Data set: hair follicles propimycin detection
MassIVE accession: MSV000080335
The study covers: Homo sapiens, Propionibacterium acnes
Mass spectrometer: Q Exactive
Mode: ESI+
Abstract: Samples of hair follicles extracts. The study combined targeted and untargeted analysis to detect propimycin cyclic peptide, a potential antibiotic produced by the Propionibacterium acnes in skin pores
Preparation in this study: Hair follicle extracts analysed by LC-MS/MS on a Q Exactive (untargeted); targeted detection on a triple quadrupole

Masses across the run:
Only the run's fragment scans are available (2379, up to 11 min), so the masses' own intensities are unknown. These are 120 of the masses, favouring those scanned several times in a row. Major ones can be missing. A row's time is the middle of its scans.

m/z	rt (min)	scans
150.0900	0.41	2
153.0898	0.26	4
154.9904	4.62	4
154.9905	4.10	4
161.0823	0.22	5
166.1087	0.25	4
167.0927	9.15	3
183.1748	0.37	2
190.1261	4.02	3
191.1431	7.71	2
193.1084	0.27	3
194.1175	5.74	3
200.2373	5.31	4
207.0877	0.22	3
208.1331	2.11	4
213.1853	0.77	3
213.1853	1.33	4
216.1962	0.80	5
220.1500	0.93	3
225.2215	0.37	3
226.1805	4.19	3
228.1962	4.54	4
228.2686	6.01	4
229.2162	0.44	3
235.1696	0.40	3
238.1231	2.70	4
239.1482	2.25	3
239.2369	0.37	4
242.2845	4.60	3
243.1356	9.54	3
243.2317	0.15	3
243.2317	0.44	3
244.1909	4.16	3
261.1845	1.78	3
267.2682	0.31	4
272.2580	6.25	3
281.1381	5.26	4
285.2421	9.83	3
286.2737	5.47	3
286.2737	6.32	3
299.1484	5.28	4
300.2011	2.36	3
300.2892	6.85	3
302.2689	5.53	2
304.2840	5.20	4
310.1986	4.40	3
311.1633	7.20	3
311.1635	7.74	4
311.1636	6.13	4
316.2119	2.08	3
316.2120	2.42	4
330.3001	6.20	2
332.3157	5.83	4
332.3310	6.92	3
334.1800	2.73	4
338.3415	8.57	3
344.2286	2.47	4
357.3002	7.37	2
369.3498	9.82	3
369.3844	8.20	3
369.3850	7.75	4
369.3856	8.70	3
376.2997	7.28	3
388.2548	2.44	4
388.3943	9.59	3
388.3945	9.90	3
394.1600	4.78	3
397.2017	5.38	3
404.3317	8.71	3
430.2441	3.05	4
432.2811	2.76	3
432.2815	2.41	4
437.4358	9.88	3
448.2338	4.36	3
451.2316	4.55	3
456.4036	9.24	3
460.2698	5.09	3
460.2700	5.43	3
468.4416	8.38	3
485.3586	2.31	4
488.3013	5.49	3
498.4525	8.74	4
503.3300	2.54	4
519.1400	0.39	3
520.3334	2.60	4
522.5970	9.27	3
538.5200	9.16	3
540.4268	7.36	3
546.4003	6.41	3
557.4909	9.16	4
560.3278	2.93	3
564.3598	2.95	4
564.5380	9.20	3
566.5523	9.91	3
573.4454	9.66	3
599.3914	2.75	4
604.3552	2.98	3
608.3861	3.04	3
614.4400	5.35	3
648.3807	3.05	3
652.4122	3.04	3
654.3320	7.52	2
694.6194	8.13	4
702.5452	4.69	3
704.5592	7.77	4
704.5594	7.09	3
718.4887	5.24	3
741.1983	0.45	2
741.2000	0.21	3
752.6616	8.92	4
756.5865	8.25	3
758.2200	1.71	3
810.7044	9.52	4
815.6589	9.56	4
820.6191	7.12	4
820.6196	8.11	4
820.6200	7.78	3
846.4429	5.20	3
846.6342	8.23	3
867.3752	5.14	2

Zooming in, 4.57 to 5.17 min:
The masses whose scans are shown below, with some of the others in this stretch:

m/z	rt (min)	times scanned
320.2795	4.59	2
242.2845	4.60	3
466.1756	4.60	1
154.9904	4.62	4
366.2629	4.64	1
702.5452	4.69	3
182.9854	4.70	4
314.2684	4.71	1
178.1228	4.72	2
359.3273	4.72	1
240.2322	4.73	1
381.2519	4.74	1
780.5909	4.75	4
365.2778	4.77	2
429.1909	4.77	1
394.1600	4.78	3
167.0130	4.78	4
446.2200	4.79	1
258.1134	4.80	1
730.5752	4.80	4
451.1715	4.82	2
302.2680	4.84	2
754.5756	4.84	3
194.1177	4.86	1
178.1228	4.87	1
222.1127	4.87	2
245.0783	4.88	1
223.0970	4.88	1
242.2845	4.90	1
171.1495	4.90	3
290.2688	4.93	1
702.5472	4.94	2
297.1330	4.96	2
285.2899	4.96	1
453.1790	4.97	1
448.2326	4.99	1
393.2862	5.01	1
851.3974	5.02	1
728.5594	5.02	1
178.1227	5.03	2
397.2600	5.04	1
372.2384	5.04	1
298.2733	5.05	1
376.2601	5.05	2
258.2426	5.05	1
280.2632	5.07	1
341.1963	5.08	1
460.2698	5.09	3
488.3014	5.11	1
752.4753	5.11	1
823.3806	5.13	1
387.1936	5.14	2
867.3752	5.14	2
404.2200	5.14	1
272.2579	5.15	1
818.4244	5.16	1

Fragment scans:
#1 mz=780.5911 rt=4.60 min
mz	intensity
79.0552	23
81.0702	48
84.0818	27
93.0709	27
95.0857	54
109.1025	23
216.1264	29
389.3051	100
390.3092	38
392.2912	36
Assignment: Composition C45H83NO7P+; not identified further. Class: Glycerophospholipids.
Peak assignments: 79.0552 = C6H7+; 81.0702 = C6H9+; 84.0818 = C5H10N+; 93.0709 = C7H9+; 95.0857 = C7H11+; 389.3051 = C25H41O3+; 392.2912 = C20H43NO4P+

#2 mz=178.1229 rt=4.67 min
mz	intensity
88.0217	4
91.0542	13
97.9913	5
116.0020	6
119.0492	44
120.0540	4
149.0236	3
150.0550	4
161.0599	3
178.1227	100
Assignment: Composition C11H16NO+; not identified further.
Peak assignments: 91.0542 = C7H7+ loss of C4H9NO; 119.0492 = C8H7O+ loss of C3H9N; 178.1227 = C11H16NO+ precursor

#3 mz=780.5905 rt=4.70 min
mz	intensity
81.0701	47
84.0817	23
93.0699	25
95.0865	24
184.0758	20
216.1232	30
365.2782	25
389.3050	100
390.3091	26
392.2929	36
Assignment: Composition C45H83NO7P+; not identified further. Class: Glycerophospholipids.
Peak assignments: 81.0701 = C6H9+; 84.0817 = C5H10N+; 93.0699 = C7H9+; 95.0865 = C7H11+; 184.0758 = C12H10NO+; 216.1232 = C10H18NO4+; 389.3050 = C25H41O3+

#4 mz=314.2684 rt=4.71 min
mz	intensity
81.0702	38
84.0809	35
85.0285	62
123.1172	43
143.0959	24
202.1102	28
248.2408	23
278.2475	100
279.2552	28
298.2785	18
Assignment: Composition C18H36NO3+; not identified further.
Peak assignments: 81.0702 = C6H9+; 84.0809 = C5H10N+; 85.0285 = C4H5O2+; 123.1172 = C9H15+; 278.2475 = C18H32NO+ loss of 2 H2O

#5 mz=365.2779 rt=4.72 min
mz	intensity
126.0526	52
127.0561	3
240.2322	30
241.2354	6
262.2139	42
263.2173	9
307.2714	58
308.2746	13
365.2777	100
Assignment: [M+Na]+ of C19H38N2O3: Lauramidopropyl betaine, CCCCCCCCCCCC(=O)NCCC[N+](C)(C)CC(=O)[O-], or an isomer much like it. Class: Carboxylic acids and derivatives.
Peak assignments: 126.0526 = C4H9NNaO2+; 240.2322 = C15H30NO+; 262.2139 = C15H29NNaO+; 307.2714 = C17H36N2NaO+ loss of C2H2O2; 365.2777 = C19H38N2NaO3+ precursor

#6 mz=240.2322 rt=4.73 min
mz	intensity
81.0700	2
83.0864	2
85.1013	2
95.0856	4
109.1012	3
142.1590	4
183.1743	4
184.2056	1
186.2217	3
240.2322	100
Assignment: Composition C15H30NO+; not identified further.
Peak assignments: 81.0700 = C6H9+; 83.0864 = C6H11+; 85.1013 = C6H13+; 95.0856 = C7H11+; 109.1012 = C8H13+; 142.1590 = C9H20N+ loss of C6H10O; 183.1743 = C12H23O+ loss of C3H7N; 184.2056 = C12H26N+ loss of C3H4O; 186.2217 = C12H28N+ loss of C3H2O; 240.2322 = C15H30NO+ precursor

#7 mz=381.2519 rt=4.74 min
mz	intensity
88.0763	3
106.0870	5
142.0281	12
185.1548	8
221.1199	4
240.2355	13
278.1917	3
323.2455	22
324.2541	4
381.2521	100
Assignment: Appears at about the same time as scan 5, and together they fit one molecule, C19H38N2O3, as [M+Na]+ there and [M+K]+ here. From this scan alone: By mass alone: 106.0870 C4H12NO2+, 88.0763 C4H10NO+.

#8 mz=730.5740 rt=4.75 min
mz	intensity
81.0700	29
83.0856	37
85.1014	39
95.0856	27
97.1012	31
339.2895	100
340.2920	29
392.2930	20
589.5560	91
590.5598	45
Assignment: Composition C41H81NO7P+; not identified further. Class: Glycerophospholipids.
Peak assignments: 81.0700 = C6H9+; 83.0856 = C6H11+; 85.1014 = C6H13+; 95.0856 = C7H11+; 97.1012 = C7H13+; 339.2895 = C21H39O3+; 589.5560 = C39H73O3+

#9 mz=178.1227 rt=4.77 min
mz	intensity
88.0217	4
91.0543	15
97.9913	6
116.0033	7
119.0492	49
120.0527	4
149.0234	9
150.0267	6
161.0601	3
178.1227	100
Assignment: Composition C11H16NO+; not identified further. May be an in-source fragment.
Peak assignments: 91.0543 = C7H7+ loss of C4H9NO; 119.0492 = C8H7O+ loss of C3H9N; 178.1227 = C11H16NO+ precursor

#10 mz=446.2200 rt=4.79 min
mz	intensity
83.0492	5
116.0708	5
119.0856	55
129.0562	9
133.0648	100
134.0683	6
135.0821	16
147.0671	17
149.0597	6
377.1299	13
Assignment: By mass alone: 119.0856 C9H11+, 116.0708 C5H10NO2+.

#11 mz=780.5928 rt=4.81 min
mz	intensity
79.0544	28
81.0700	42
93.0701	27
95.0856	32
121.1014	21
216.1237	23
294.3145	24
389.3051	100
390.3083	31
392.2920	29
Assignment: Composition C45H83NO7P+; not identified further. Class: Glycerophospholipids.
Peak assignments: 79.0544 = C6H7+; 81.0700 = C6H9+; 93.0701 = C7H9+; 95.0856 = C7H11+; 121.1014 = C9H13+; 216.1237 = C10H18NO4+; 294.3145 = C20H40N+; 389.3051 = C25H41O3+; 392.2920 = C20H43NO4P+

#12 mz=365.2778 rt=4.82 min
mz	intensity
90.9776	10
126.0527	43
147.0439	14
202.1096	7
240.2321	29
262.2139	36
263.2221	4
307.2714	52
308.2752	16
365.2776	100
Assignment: [M+Na]+ of C19H38N2O3: Lauramidopropyl betaine, CCCCCCCCCCCC(=O)NCCC[N+](C)(C)CC(=O)[O-], or an isomer much like it. Class: Carboxylic acids and derivatives.
Peak assignments: 126.0527 = C4H9NNaO2+; 240.2321 = C15H30NO+; 262.2139 = C15H29NNaO+; 307.2714 = C17H36N2NaO+ loss of C2H2O2; 365.2776 = C19H38N2NaO3+ precursor

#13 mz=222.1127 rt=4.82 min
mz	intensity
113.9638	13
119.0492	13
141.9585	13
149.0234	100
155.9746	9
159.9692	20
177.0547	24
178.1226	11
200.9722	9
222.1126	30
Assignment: Composition C12H16NO3+; not identified further.
Peak assignments: 119.0492 = C8H7O+; 149.0234 = C8H5O3+ loss of C4H11N; 177.0547 = C10H9O3+ loss of C2H7N; 178.1226 = C11H16NO+ loss of CO2; 222.1126 = C12H16NO3+ precursor
Ranked candidates for C12H16NO3 [M]+: 0.10 C[N+](C)(C)CC(=O)c1ccc(C(=O)O)cc1 (in silico); 0.03 [2-(1,3-benzodioxol-5-yl)-2-oxoethyl]-trimethylazanium, C[N+](C)(C)CC(=O)c1ccc2c(c1)OCO2; 0.87 none of these

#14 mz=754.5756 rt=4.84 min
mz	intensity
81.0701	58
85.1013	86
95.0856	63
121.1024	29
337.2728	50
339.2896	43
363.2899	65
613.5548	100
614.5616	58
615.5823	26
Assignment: Ion formula probably C43H81NO7P+. Class: Glycerophospholipids.
Peak assignments: 81.0701 = C6H9+; 85.1013 = C6H13+; 95.0856 = C7H11+; 337.2728 = C21H37O3+; 339.2896 = C21H39O3+; 363.2899 = C23H39O3+; 613.5548 = C41H73O3+; 614.5616 = C37H77NO3P+

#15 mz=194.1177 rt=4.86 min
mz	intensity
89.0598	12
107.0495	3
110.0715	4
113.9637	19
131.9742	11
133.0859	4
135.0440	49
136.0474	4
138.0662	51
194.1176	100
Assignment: Composition C11H16NO2+; not identified further.

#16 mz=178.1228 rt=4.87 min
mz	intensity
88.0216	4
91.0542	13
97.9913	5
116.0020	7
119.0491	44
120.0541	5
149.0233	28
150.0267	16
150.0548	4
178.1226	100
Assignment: Composition C11H16NO+; not identified further. This scan alone may not settle the call.

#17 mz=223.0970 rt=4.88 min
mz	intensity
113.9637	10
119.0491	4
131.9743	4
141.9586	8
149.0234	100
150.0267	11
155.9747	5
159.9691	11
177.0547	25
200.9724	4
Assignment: Likely Diethyl phthalate, CCOC(=O)c1ccccc1C(=O)OCC (C12H14O4, [M+H]+). Class: Benzene and substituted derivatives.
Peak assignments: 119.0491 = C8H7O+; 149.0234 = C8H5O3+ loss of C4H10O; 177.0547 = C10H9O3+ loss of C2H6O
Ranked candidates for C12H14O4 [M+H]+: 0.90 Diethyl phthalate, CCOC(=O)c1ccccc1C(=O)OCC; 0.10 none of these

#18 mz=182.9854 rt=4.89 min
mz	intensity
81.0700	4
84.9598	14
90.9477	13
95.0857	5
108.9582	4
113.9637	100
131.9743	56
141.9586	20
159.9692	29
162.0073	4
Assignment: Reads as inorganic or metal-containing ion.

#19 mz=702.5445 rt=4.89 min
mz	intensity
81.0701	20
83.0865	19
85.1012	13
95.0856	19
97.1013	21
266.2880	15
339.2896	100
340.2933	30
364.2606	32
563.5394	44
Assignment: Composition C39H77NO7P+; not identified further. Class: Glycerophospholipids.
Peak assignments: 81.0701 = C6H9+; 83.0865 = C6H11+; 85.1012 = C6H13+; 95.0856 = C7H11+; 97.1013 = C7H13+; 339.2896 = C21H39O3+; 364.2606 = C18H39NO4P+; 563.5394 = C37H71O3+

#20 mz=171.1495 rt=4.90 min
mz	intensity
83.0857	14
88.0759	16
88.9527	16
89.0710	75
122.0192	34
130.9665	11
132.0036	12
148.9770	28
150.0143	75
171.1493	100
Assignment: Ion formula probably C9H19N2O+. This spectrum alone may not be enough to confirm it.

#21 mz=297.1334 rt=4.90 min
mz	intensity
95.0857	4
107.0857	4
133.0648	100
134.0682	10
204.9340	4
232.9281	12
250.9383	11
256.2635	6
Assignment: Ion C15H21O6+, likely [M+H]+ of C15H20O6; structure open.
Peak assignments: 95.0857 = C7H11+; 133.0648 = C9H9O+

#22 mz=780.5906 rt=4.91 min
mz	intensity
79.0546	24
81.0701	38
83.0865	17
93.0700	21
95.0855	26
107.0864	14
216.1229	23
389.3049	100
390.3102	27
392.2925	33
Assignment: Composition C45H83NO7P+; not identified further. Class: Glycerophospholipids.
Peak assignments: 79.0546 = C6H7+; 81.0701 = C6H9+; 83.0865 = C6H11+; 93.0700 = C7H9+; 95.0855 = C7H11+; 107.0864 = C8H11+; 216.1229 = C10H18NO4+; 389.3049 = C25H41O3+

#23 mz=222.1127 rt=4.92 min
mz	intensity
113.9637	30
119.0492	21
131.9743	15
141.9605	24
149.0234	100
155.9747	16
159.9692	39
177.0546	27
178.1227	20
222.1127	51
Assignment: Composition C12H16NO3+; not identified further. This scan alone may not settle the call.
Peak assignments: 119.0492 = C8H7O+; 149.0234 = C8H5O3+ loss of C4H11N; 177.0546 = C10H9O3+ loss of C2H7N; 178.1227 = C11H16NO+ loss of CO2; 222.1127 = C12H16NO3+ precursor
Ranked candidates for C12H16NO3 [M]+: 0.09 C[N+](C)(C)CC(=O)c1ccc(C(=O)O)cc1 (in silico); 0.03 [2-(1,3-benzodioxol-5-yl)-2-oxoethyl]-trimethylazanium, C[N+](C)(C)CC(=O)c1ccc2c(c1)OCO2; 0.88 none of these

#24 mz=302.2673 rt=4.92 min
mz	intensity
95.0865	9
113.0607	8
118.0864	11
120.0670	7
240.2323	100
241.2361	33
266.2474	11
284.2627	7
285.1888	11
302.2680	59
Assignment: Ion C17H36NO3+, likely [M+H]+ of C17H35NO3; structure open. This scan alone may not settle the call.
Peak assignments: 95.0865 = C7H11+; 113.0607 = C6H9O2+; 118.0864 = C5H12NO2+; 240.2323 = C15H30NO+ loss of C2H6O2; 266.2474 = C17H32NO+ loss of 2 H2O; 302.2680 = C17H36NO3+ precursor

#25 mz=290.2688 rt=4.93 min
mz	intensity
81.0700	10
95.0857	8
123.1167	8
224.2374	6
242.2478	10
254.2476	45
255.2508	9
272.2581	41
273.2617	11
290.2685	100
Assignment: Composition C16H36NO3+; not identified further.
Peak assignments: 81.0700 = C6H9+; 95.0857 = C7H11+; 123.1167 = C9H15+; 224.2374 = C15H30N+; 242.2478 = C15H32NO+ loss of CH4O2; 254.2476 = C16H32NO+ loss of 2 H2O; 272.2581 = C16H34NO2+ loss of H2O; 290.2685 = C16H36NO3+ precursor

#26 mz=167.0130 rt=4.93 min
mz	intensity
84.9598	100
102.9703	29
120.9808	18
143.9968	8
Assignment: Reads as inorganic or metal-containing ion.

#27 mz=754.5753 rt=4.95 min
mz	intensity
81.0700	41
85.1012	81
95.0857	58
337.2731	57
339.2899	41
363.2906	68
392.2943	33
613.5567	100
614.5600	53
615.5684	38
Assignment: Composition C43H81NO7P+; not identified further. Class: Glycerophospholipids.
Peak assignments: 81.0700 = C6H9+; 85.1012 = C6H13+; 95.0857 = C7H11+; 337.2731 = C21H37O3+; 339.2899 = C21H39O3+; 363.2906 = C23H39O3+; 613.5567 = C41H73O3+; 614.5600 = C37H77NO3P+; 615.5684 = C41H75O3+

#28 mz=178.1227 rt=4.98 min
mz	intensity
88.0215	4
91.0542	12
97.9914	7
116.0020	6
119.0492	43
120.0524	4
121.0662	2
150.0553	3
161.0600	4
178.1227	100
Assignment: Composition C11H16NO+; not identified further.
Peak assignments: 91.0542 = C7H7+ loss of C4H9NO; 119.0492 = C8H7O+ loss of C3H9N; 178.1227 = C11H16NO+ precursor

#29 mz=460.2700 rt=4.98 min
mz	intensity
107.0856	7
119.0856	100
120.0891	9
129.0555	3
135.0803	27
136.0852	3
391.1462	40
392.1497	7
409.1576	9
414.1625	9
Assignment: By mass alone: 119.0856 C9H11+, 107.0856 C8H11+.

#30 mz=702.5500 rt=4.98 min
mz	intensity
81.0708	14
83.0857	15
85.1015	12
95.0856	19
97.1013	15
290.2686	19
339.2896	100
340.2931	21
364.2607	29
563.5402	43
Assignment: By mass alone: 97.1013 C7H13+, 95.0856 C7H11+, 85.1015 C6H13+, 83.0857 C6H11+, 81.0708 C6H9+.

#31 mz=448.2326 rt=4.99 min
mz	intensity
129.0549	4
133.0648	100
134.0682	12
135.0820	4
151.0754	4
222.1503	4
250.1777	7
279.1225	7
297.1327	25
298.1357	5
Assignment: Ion C24H34NO7+, likely [M+NH4]+ of C24H30O7; structure open. Class: Benzene and substituted derivatives.
Peak assignments: 133.0648 = C9H9O+; 279.1225 = C15H19O5+; 297.1327 = C15H21O6+

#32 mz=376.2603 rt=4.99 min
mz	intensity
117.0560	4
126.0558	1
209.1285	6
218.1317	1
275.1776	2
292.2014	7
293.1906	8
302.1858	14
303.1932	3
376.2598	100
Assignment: [M+H]+ of C21H33N3O3; best candidate, uncertain: CC(C)(C)C(=O)Nc1cc(NC(=O)C(C)(C)C)cc(NC(=O)C(C)(C)C)c1. Class: Benzene and substituted derivatives.
Peak assignments: 126.0558 = C6H8NO2+; 209.1285 = C11H17N2O2+; 292.2014 = C16H26N3O2+ loss of C5H8O; 302.1858 = C17H24N3O2+ loss of C4H10O; 303.1932 = C17H25N3O2+•; 376.2598 = C21H34N3O3+ precursor
Ranked candidates for C21H33N3O3 [M+H]+: 0.67 CC(C)(C)C(=O)Nc1cc(NC(=O)C(C)(C)C)cc(NC(=O)C(C)(C)C)c1; 0.04 N-[3,5-bis(2-methylbutanoylamino)phenyl]-2-methylbutanamide, CCC(C)C(=O)Nc1cc(NC(=O)C(C)CC)cc(NC(=O)C(C)CC)c1; 0.29 none of these

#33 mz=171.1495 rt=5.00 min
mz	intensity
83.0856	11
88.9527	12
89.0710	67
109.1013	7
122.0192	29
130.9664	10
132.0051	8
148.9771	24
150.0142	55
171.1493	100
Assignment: Ion formula probably C9H19N2O+. This spectrum alone may not be enough to confirm it.

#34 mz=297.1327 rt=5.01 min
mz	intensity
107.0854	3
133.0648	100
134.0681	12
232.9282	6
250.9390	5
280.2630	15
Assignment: Composition C15H21O6+; not identified further.
Peak assignments: 133.0648 = C9H9O+

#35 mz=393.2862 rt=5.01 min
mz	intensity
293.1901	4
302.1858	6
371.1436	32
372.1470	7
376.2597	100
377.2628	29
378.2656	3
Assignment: Comes out with scan 32, and together they fit one molecule, C21H33N3O3, as [M+H]+ there and [M+NH4]+ here. [M+NH4]+ of C21H33N3O3; best candidate, uncertain: CC(C)(C)C(=O)Nc1cc(NC(=O)C(C)(C)C)cc(NC(=O)C(C)(C)C)c1. Class: Benzene and substituted derivatives.
Peak assignments: 376.2597 = C21H34N3O3+ loss of NH3
Ranked candidates for C21H33N3O3 [M+NH4]+: 0.64 CC(C)(C)C(=O)Nc1cc(NC(=O)C(C)(C)C)cc(NC(=O)C(C)(C)C)c1; 0.05 N-[3,5-bis(2-methylbutanoylamino)phenyl]-2-methylbutanamide, CCC(C)C(=O)Nc1cc(NC(=O)C(C)CC)cc(NC(=O)C(C)CC)c1; 0.31 none of these

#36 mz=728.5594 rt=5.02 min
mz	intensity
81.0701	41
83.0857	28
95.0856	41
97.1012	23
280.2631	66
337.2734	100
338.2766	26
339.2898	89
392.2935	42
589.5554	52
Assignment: Composition C41H79NO7P+; not identified further. Class: Glycerophospholipids.
Peak assignments: 81.0701 = C6H9+; 83.0857 = C6H11+; 95.0856 = C7H11+; 97.1012 = C7H13+; 280.2631 = C18H34NO+; 337.2734 = C21H37O3+; 339.2898 = C21H39O3+; 589.5554 = C39H73O3+

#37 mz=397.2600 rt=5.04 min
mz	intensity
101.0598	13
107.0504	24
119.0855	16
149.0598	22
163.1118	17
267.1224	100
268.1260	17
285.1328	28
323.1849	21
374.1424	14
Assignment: [M+H]+ of C22H36O6; best candidate, uncertain: CC(C)(C)c1cc(CCC(=O)OCC(CO)(CO)CO)cc(C(C)(C)C)c1O.
Peak assignments: 101.0598 = C5H9O2+; 119.0855 = C9H11+; 149.0598 = C9H9O2+; 163.1118 = C11H15O+; 267.1224 = C14H19O5+; 285.1328 = C14H21O6+; 323.1849 = C18H27O5+ loss of C4H10O
Ranked candidates for C22H36O6 [M+H]+: 0.69 CC(C)(C)c1cc(CCC(=O)OCC(CO)(CO)CO)cc(C(C)(C)C)c1O; 0.03 CC(C)(C)c1cc(CCC(=O)C(O)C(CO)(CO)CO)cc(C(C)(C)C)c1O; 0.28 none of these

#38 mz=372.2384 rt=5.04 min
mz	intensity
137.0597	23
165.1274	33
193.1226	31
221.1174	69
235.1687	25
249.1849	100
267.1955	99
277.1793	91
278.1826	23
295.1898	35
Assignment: Ion C19H34NO6+, likely [M+NH4]+ of C19H30O6; structure open.
Peak assignments: 137.0597 = C8H9O2+; 165.1274 = C11H17O+; 193.1226 = C12H17O2+; 235.1687 = C15H23O2+; 249.1849 = C16H25O2+; 267.1955 = C16H27O3+; 277.1793 = C17H25O3+; 295.1898 = C17H27O4+ loss of C2H7NO2

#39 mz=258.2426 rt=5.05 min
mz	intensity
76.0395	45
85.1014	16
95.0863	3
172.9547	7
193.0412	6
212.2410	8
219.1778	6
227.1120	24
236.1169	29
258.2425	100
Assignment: Ion C15H32NO2+, likely [M+H]+ of C15H31NO2; structure open.

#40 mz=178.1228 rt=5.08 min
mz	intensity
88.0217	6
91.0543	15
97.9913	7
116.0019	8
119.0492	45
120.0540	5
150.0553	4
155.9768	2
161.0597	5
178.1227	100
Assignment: Composition C11H16NO+; not identified further.
Peak assignments: 91.0543 = C7H7+ loss of C4H9NO; 119.0492 = C8H7O+ loss of C3H9N; 178.1227 = C11H16NO+ precursor

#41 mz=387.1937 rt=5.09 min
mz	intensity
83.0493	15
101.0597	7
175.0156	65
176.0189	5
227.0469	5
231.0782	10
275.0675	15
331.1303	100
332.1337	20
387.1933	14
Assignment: Ion formula probably C19H32O6P+.
Peak assignments: 83.0493 = C5H7O+; 101.0597 = C5H9O2+; 175.0156 = C6H8O4P+; 227.0469 = C10H12O4P+; 231.0782 = C10H16O4P+; 275.0675 = C11H16O6P+; 331.1303 = C15H24O6P+ loss of C4H8; 387.1933 = C19H32O6P+ precursor
Ranked candidates for C19H31O6P [M+H]+: 0.18 CC(C)(C)c1ccc(OP2(=O)OCC(CO)(CO)CO2)c(C(C)(C)C)c1 (in silico); 0.82 none of these

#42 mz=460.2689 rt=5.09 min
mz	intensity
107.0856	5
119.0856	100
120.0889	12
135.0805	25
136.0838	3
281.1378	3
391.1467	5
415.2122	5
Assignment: By mass alone: 119.0856 C9H11+, 107.0856 C8H11+. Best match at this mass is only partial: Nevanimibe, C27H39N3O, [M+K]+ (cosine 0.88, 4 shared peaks).

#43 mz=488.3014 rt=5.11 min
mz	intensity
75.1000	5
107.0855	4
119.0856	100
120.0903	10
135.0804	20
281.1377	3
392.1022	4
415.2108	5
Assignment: Composition C28H42NO6+; not identified further.
Peak assignments: 107.0855 = C8H11+; 119.0856 = C9H11+; 135.0804 = C9H11O+; 415.2108 = C24H31O6+ loss of C4H11N

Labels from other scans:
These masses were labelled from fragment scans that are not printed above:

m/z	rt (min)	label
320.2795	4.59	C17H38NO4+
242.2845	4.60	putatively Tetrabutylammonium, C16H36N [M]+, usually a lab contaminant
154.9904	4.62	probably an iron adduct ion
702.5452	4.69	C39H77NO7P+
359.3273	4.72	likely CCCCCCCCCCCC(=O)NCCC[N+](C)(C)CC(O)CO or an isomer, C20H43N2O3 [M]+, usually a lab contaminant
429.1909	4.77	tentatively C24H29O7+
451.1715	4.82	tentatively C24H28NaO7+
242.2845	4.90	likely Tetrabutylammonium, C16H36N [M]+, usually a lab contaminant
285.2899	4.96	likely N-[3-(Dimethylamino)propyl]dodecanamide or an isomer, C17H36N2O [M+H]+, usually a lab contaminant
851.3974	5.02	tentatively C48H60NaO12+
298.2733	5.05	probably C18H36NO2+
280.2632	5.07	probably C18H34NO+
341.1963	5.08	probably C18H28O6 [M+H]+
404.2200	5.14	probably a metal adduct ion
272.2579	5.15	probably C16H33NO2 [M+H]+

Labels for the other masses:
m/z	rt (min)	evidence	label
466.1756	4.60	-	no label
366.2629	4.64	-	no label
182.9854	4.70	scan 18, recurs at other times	probably an inorganic or metal-containing ion (perhaps background, or a peak's tail)
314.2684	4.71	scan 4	C18H36NO3+
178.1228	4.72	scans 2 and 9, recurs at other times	C11H16NO+ (perhaps background, or a peak's tail)
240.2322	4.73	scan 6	C15H30NO+
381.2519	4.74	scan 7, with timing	probably [M+K]+ of the molecule that gives 365.2778 (Lauramidopropyl betaine or an isomer), usually a lab contaminant
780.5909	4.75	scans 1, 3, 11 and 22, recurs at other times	C45H83NO7P+ (perhaps background, or a peak's tail)
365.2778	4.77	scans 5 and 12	Lauramidopropyl betaine or an isomer, C19H38N2O3 [M+Na]+, usually a lab contaminant
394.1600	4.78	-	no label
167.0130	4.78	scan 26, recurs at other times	probably an inorganic or metal-containing ion (perhaps background, or a peak's tail)
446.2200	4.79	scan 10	no label
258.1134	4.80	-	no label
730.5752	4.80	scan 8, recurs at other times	C41H81NO7P+ (perhaps background, or a peak's tail)
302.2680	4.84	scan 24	probably C17H35NO3 [M+H]+
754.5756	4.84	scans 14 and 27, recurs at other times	tentatively C43H81NO7P+ (perhaps background, or a peak's tail)
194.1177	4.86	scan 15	probably C11H16NO2+
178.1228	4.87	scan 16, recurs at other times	probably C11H16NO+ (perhaps background, or a peak's tail)
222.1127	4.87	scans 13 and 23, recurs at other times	C12H16NO3+ (perhaps background, or a peak's tail)
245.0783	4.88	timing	probably [M+Na]+ of the molecule that gives 223.0970 (likely Diethyl phthalate), usually a lab contaminant
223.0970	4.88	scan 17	likely Diethyl phthalate, C12H14O4 [M+H]+, usually a lab contaminant
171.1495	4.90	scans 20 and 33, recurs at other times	tentatively C9H19N2O+ (perhaps background, or a peak's tail)
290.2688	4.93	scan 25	C16H36NO3+
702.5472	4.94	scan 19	C39H77NO7P+
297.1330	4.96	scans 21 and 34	probably C15H20O6 [M+H]+
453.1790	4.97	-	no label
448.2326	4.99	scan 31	probably C24H30O7 [M+NH4]+
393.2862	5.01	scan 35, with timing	probably [M+NH4]+ of the molecule that gives 376.2601 (C21H33N3O3), usually a lab contaminant
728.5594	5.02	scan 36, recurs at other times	C41H79NO7P+ (perhaps background, or a peak's tail)
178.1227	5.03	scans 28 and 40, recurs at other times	C11H16NO+ (perhaps background, or a peak's tail)
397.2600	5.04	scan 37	tentatively CC(C)(C)c1cc(CCC(=O)OCC(CO)(CO)CO)cc(C(C)(C)C)c1O, C22H36O6 [M+H]+, usually a lab contaminant
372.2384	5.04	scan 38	probably C19H30O6 [M+NH4]+
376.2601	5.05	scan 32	tentatively CC(C)(C)C(=O)Nc1cc(NC(=O)C(C)(C)C)cc(NC(=O)C(C)(C)C)c1, C21H33N3O3 [M+H]+, usually a lab contaminant
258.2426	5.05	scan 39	probably C15H31NO2 [M+H]+
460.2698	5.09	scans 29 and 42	no label
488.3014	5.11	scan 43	C28H42NO6+
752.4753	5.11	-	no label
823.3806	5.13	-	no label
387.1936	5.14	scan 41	tentatively C19H32O6P+
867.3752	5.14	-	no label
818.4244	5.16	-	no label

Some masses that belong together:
- At 4.77 min, 2 masses probably come from one molecule, Lauramidopropyl betaine or an isomer (C19H38N2O3), usually a lab contaminant: 365.2778 [M+Na]+ and 381.2519 [M+K]+.
- At 4.88 min, 2 masses probably come from one molecule, likely Diethyl phthalate (C12H14O4), usually a lab contaminant: 223.0970 [M+H]+ and 245.0783 [M+Na]+.
- At 5.05 min, 2 masses probably come from one molecule, tentatively CC(C)(C)C(=O)Nc1cc(NC(=O)C(C)(C)C)cc(NC(=O)C(C)(C)C)c1 (C21H33N3O3), usually a lab contaminant: 376.2601 [M+H]+ and 393.2862 [M+NH4]+.